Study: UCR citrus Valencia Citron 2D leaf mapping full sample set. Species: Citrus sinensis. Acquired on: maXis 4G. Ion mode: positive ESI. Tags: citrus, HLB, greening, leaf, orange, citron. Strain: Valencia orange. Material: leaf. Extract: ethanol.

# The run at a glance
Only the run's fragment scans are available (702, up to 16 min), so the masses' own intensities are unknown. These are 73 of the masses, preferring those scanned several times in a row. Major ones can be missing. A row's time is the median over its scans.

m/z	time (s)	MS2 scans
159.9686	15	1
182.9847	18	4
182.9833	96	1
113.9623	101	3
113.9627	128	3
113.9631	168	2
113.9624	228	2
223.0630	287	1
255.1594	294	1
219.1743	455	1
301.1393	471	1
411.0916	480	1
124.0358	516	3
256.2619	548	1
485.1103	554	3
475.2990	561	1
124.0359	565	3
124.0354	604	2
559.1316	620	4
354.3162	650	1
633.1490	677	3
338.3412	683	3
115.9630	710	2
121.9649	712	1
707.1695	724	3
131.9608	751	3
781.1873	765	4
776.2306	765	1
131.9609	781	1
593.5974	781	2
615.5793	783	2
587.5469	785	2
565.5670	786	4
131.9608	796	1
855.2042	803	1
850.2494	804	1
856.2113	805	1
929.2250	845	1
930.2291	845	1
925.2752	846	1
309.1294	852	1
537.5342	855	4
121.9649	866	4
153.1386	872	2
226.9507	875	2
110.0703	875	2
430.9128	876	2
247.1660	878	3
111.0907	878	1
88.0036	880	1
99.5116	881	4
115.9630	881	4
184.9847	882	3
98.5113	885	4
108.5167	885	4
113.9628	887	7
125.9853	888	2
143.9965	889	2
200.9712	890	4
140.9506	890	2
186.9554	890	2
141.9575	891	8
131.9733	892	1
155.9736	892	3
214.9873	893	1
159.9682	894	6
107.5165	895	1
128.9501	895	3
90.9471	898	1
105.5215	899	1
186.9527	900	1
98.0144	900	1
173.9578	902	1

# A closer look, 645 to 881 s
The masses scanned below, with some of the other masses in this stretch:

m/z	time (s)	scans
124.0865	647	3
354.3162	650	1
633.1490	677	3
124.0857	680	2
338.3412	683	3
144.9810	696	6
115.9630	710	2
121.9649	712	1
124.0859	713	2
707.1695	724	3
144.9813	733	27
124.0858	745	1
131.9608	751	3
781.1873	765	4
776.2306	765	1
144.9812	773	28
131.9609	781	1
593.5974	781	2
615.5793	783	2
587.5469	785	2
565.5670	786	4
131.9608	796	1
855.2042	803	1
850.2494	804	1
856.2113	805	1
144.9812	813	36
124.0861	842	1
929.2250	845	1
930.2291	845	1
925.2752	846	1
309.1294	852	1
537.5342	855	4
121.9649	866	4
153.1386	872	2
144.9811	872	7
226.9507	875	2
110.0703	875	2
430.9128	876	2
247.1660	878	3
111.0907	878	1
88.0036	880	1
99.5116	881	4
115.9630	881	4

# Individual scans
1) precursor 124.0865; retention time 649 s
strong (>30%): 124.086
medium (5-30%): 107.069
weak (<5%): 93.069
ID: Best ion formula, uncertain: C6H10N3+. This scan alone may not settle the call.

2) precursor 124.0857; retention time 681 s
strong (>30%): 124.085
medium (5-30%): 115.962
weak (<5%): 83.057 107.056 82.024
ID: Best ion formula, uncertain: C6H10N3+. This scan alone may not settle the call.

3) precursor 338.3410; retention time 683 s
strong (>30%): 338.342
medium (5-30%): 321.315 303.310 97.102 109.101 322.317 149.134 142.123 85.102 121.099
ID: Probably FA 22:1 amide, C22H43NO, as [M+H]+.

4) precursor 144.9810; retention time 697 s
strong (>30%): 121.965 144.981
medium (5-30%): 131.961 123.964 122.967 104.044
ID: Reads as inorganic or metal-containing ion.

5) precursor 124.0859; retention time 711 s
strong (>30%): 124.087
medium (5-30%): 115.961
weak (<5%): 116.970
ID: The ion is C6H10N3+. This scan alone may not settle the call.

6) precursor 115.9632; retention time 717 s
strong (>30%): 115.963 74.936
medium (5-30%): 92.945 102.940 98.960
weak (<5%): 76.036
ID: Reads as inorganic or metal-containing ion. This scan alone may not settle the call.

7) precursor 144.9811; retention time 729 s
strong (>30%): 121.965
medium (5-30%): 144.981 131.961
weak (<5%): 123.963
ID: Reads as inorganic or metal-containing ion.

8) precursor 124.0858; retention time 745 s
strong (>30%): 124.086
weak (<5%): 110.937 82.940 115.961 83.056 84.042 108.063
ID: Best ion formula, uncertain: C6H10N3+. This scan alone may not settle the call.

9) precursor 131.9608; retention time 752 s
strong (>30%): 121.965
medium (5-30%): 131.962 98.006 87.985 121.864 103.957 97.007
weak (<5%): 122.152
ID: Reads as inorganic or metal-containing ion.

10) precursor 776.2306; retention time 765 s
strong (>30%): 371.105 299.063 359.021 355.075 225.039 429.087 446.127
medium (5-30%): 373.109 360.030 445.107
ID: Reads as siloxane background ion. This scan alone may not settle the call.

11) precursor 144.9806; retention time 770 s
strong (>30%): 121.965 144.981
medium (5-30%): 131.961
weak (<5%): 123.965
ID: Reads as inorganic or metal-containing ion. This scan alone may not settle the call.

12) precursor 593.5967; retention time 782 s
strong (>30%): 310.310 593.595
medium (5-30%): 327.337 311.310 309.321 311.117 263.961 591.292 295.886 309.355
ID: C38H77N2O2+; most likely C38H76N2O2 as [M+H]+. No structure assigned. Class: Fatty Acyls.
Chance of each structure for C38H76N2O2 [M+H]+:
- 0.38 CCCCCCCCCCCCCCCCCC(=O)NCCNC(=O)CCCCCCCCCCCCCCCCC
- 0.05 CC(C)CCCCCCCCCCCCCCC(=O)NCCNC(=O)CCCCCCCCCCCCCCC(C)C
- 0.57 other
Peak formulas, by exact mass:
- 310.310 C20H40NO+
- 327.337 C20H43N2O+
- 593.595 C38H77N2O2+ (precursor)

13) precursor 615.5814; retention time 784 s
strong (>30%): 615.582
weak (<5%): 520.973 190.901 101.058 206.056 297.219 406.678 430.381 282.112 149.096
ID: Comes out with scan 12, and together they fit one molecule, C38H76N2O2, as [M+H]+ there and [M+Na]+ here. The ion is then C38H76N2NaO2+.

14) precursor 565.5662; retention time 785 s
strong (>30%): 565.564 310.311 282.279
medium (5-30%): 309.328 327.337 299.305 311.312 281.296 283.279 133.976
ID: Likely N-[2-(hexadecanoylamino)ethyl]octadecanamide, CCCCCCCCCCCCCCCCCC(=O)NCCNC(=O)CCCCCCCCCCCCCCC or a close isomer (C36H72N2O2, [M+H]+).
Peak formulas, by exact mass:
- 281.296 C18H37N2+
- 282.279 C18H36NO+
- 299.305 C18H39N2O+
- 309.328 C20H41N2+
- 310.311 C20H40NO+
- 327.337 C20H43N2O+
- 565.564 C36H73N2O2+ (precursor)

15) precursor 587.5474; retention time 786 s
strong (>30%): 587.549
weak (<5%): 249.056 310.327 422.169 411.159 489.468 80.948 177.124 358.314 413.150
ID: Comes out with scan 14, and together they fit one molecule, C36H72N2O2, as [M+H]+ there and [M+Na]+ here. The ion is then C36H72N2NaO2+.

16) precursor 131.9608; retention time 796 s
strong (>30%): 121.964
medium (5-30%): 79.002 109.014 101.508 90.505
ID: Reads as inorganic or metal-containing ion. This scan alone may not settle the call.

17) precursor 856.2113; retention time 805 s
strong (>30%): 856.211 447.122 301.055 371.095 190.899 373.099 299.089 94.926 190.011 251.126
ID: Best ion formula, uncertain: C42H40NaO18+. The selected precursor is its M+1 isotope peak.

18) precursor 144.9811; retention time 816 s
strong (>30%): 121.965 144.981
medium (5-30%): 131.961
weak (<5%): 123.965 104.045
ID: Reads as inorganic or metal-containing ion.

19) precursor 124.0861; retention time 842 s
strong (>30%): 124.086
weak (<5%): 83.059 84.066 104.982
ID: The ion is C6H10N3+. This scan alone may not settle the call.

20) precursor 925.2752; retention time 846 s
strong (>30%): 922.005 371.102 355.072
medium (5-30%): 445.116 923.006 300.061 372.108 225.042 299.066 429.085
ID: Reads as siloxane background ion. This scan alone may not settle the call.

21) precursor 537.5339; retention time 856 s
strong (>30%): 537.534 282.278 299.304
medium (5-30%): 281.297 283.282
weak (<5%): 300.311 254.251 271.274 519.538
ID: C34H69N2O2+; most likely C34H68N2O2 as [M+H]+. No structure assigned. This scan alone may not settle the call.
Chance of each structure for C34H68N2O2 [M+H]+:
- 0.45 N-[2-(hexadecanoylamino)ethyl]hexadecanamide, CCCCCCCCCCCCCCCC(=O)NCCNC(=O)CCCCCCCCCCCCCCC
- 0.55 other
Peak formulas, by exact mass:
- 282.278 C18H36NO+
- 299.304 C18H39N2O+
- 537.534 C34H69N2O2+ (precursor)

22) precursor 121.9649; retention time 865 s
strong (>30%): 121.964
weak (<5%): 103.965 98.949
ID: Reads as inorganic or metal-containing ion. This scan alone may not settle the call.

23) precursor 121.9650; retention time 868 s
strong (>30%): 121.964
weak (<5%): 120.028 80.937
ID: Reads as inorganic or metal-containing ion. This scan alone may not settle the call.

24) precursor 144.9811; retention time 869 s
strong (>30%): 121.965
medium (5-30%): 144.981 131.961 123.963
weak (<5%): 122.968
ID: Reads as inorganic or metal-containing ion.

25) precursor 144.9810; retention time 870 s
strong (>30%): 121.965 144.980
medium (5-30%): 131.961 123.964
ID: Reads as inorganic or metal-containing ion.

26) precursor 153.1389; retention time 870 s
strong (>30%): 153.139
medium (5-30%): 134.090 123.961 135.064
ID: Best ion formula, uncertain: C9H17N2+. This scan alone may not settle the call.

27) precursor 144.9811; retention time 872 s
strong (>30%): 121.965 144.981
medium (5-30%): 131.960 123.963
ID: Reads as inorganic or metal-containing ion.

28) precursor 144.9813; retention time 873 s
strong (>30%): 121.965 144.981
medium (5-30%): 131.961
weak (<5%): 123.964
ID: Reads as inorganic or metal-containing ion.

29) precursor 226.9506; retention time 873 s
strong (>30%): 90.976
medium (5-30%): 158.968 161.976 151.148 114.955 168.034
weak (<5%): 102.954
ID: Reads as salt cluster ion.

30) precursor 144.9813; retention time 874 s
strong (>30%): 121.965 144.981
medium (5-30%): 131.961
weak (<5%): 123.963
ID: Reads as inorganic or metal-containing ion.

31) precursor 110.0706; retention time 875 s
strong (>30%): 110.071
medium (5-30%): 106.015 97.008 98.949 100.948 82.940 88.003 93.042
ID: The ion is C5H8N3+. This scan alone may not settle the call.

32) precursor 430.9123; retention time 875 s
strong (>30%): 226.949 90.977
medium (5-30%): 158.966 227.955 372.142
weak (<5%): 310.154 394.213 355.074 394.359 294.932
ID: Reads as salt cluster ion.

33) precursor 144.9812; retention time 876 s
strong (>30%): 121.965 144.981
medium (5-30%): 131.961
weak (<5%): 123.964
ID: Reads as inorganic or metal-containing ion.

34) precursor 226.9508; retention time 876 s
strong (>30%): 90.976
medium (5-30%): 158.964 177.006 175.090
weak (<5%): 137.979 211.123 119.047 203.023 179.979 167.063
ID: Reads as salt cluster ion. This scan alone may not settle the call.

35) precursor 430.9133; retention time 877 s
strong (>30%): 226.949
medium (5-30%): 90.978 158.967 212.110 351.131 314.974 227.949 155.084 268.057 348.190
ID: Reads as salt cluster ion.

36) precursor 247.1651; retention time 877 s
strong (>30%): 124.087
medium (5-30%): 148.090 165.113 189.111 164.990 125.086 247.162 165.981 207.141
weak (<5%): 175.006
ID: The ion is C12H19N6+. This scan alone may not settle the call.
Peak formulas, by exact mass:
- 124.087 C6H10N3+
- 165.113 C8H13N4+ (loss of C4H6N2)

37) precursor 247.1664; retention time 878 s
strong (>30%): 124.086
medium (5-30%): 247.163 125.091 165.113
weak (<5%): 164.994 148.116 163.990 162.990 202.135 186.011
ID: The ion is C12H19N6+. This scan alone may not settle the call.
Peak formulas, by exact mass:
- 124.086 C6H10N3+
- 165.113 C8H13N4+ (loss of C4H6N2)
- 247.163 C12H19N6+ (precursor)

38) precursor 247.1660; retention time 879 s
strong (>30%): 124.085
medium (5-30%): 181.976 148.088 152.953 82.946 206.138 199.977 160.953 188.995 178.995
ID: The ion is C12H19N6+. This scan alone may not settle the call. Much of the strong signal is not assigned to this ion.

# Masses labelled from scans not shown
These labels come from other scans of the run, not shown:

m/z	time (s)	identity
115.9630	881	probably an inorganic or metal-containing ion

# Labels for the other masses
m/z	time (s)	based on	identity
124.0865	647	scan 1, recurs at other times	tentatively C6H10N3+ (perhaps background, or a peak's tail)
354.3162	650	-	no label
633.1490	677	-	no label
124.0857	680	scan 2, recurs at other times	tentatively C6H10N3+ (perhaps background, or a peak's tail)
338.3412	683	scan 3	likely FA 22:1 amide, C22H43NO [M+H]+, usually a lab contaminant
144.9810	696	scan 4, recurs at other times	probably an inorganic or metal-containing ion (perhaps background, or a peak's tail)
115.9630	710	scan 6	probably an inorganic or metal-containing ion
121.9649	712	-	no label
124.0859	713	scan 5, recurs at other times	probably C6H10N3+ (perhaps background, or a peak's tail)
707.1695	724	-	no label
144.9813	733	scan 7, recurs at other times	probably an inorganic or metal-containing ion (perhaps background, or a peak's tail)
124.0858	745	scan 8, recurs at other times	tentatively C6H10N3+ (perhaps background, or a peak's tail)
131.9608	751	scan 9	probably an inorganic or metal-containing ion
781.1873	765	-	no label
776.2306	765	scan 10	probably a siloxane background ion
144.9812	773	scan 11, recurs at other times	probably an inorganic or metal-containing ion (perhaps background, or a peak's tail)
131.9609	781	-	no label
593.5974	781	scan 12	probably C38H76N2O2 [M+H]+
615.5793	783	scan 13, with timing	probably [M+Na]+ of the molecule that gives 593.5974 (C38H76N2O2)
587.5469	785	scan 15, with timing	probably [M+Na]+ of the molecule that gives 565.5670 (likely N-[2-(hexadecanoylamino)ethyl]octadecanamide or an isomer), usually a lab contaminant
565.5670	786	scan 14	likely N-[2-(hexadecanoylamino)ethyl]octadecanamide or an isomer, C36H72N2O2 [M+H]+, usually a lab contaminant
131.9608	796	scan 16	probably an inorganic or metal-containing ion
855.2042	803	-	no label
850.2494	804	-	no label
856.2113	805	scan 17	perhaps an isotope peak of C42H40NaO18+
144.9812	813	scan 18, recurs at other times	probably an inorganic or metal-containing ion (perhaps background, or a peak's tail)
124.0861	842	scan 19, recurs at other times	probably C6H10N3+ (perhaps background, or a peak's tail)
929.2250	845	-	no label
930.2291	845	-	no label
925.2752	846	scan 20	probably a siloxane background ion
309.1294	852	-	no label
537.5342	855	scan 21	probably C34H68N2O2 [M+H]+
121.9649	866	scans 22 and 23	probably an inorganic or metal-containing ion
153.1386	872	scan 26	tentatively C9H17N2+
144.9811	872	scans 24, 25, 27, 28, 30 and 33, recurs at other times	probably an inorganic or metal-containing ion (perhaps background, or a peak's tail)
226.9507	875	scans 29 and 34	probably a salt cluster ion
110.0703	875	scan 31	probably C5H8N3+
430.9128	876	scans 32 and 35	probably a salt cluster ion
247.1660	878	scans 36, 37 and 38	probably C12H19N6+
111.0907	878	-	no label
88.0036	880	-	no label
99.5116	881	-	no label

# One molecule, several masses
- At 781 s, 2 masses probably come from one molecule, C38H76N2O2: 593.5974 [M+H]+ and 615.5793 [M+Na]+.
- At 786 s, 2 masses probably come from one molecule, likely N-[2-(hexadecanoylamino)ethyl]octadecanamide or an isomer (C36H72N2O2), usually a lab contaminant: 565.5670 [M+H]+ and 587.5469 [M+Na]+.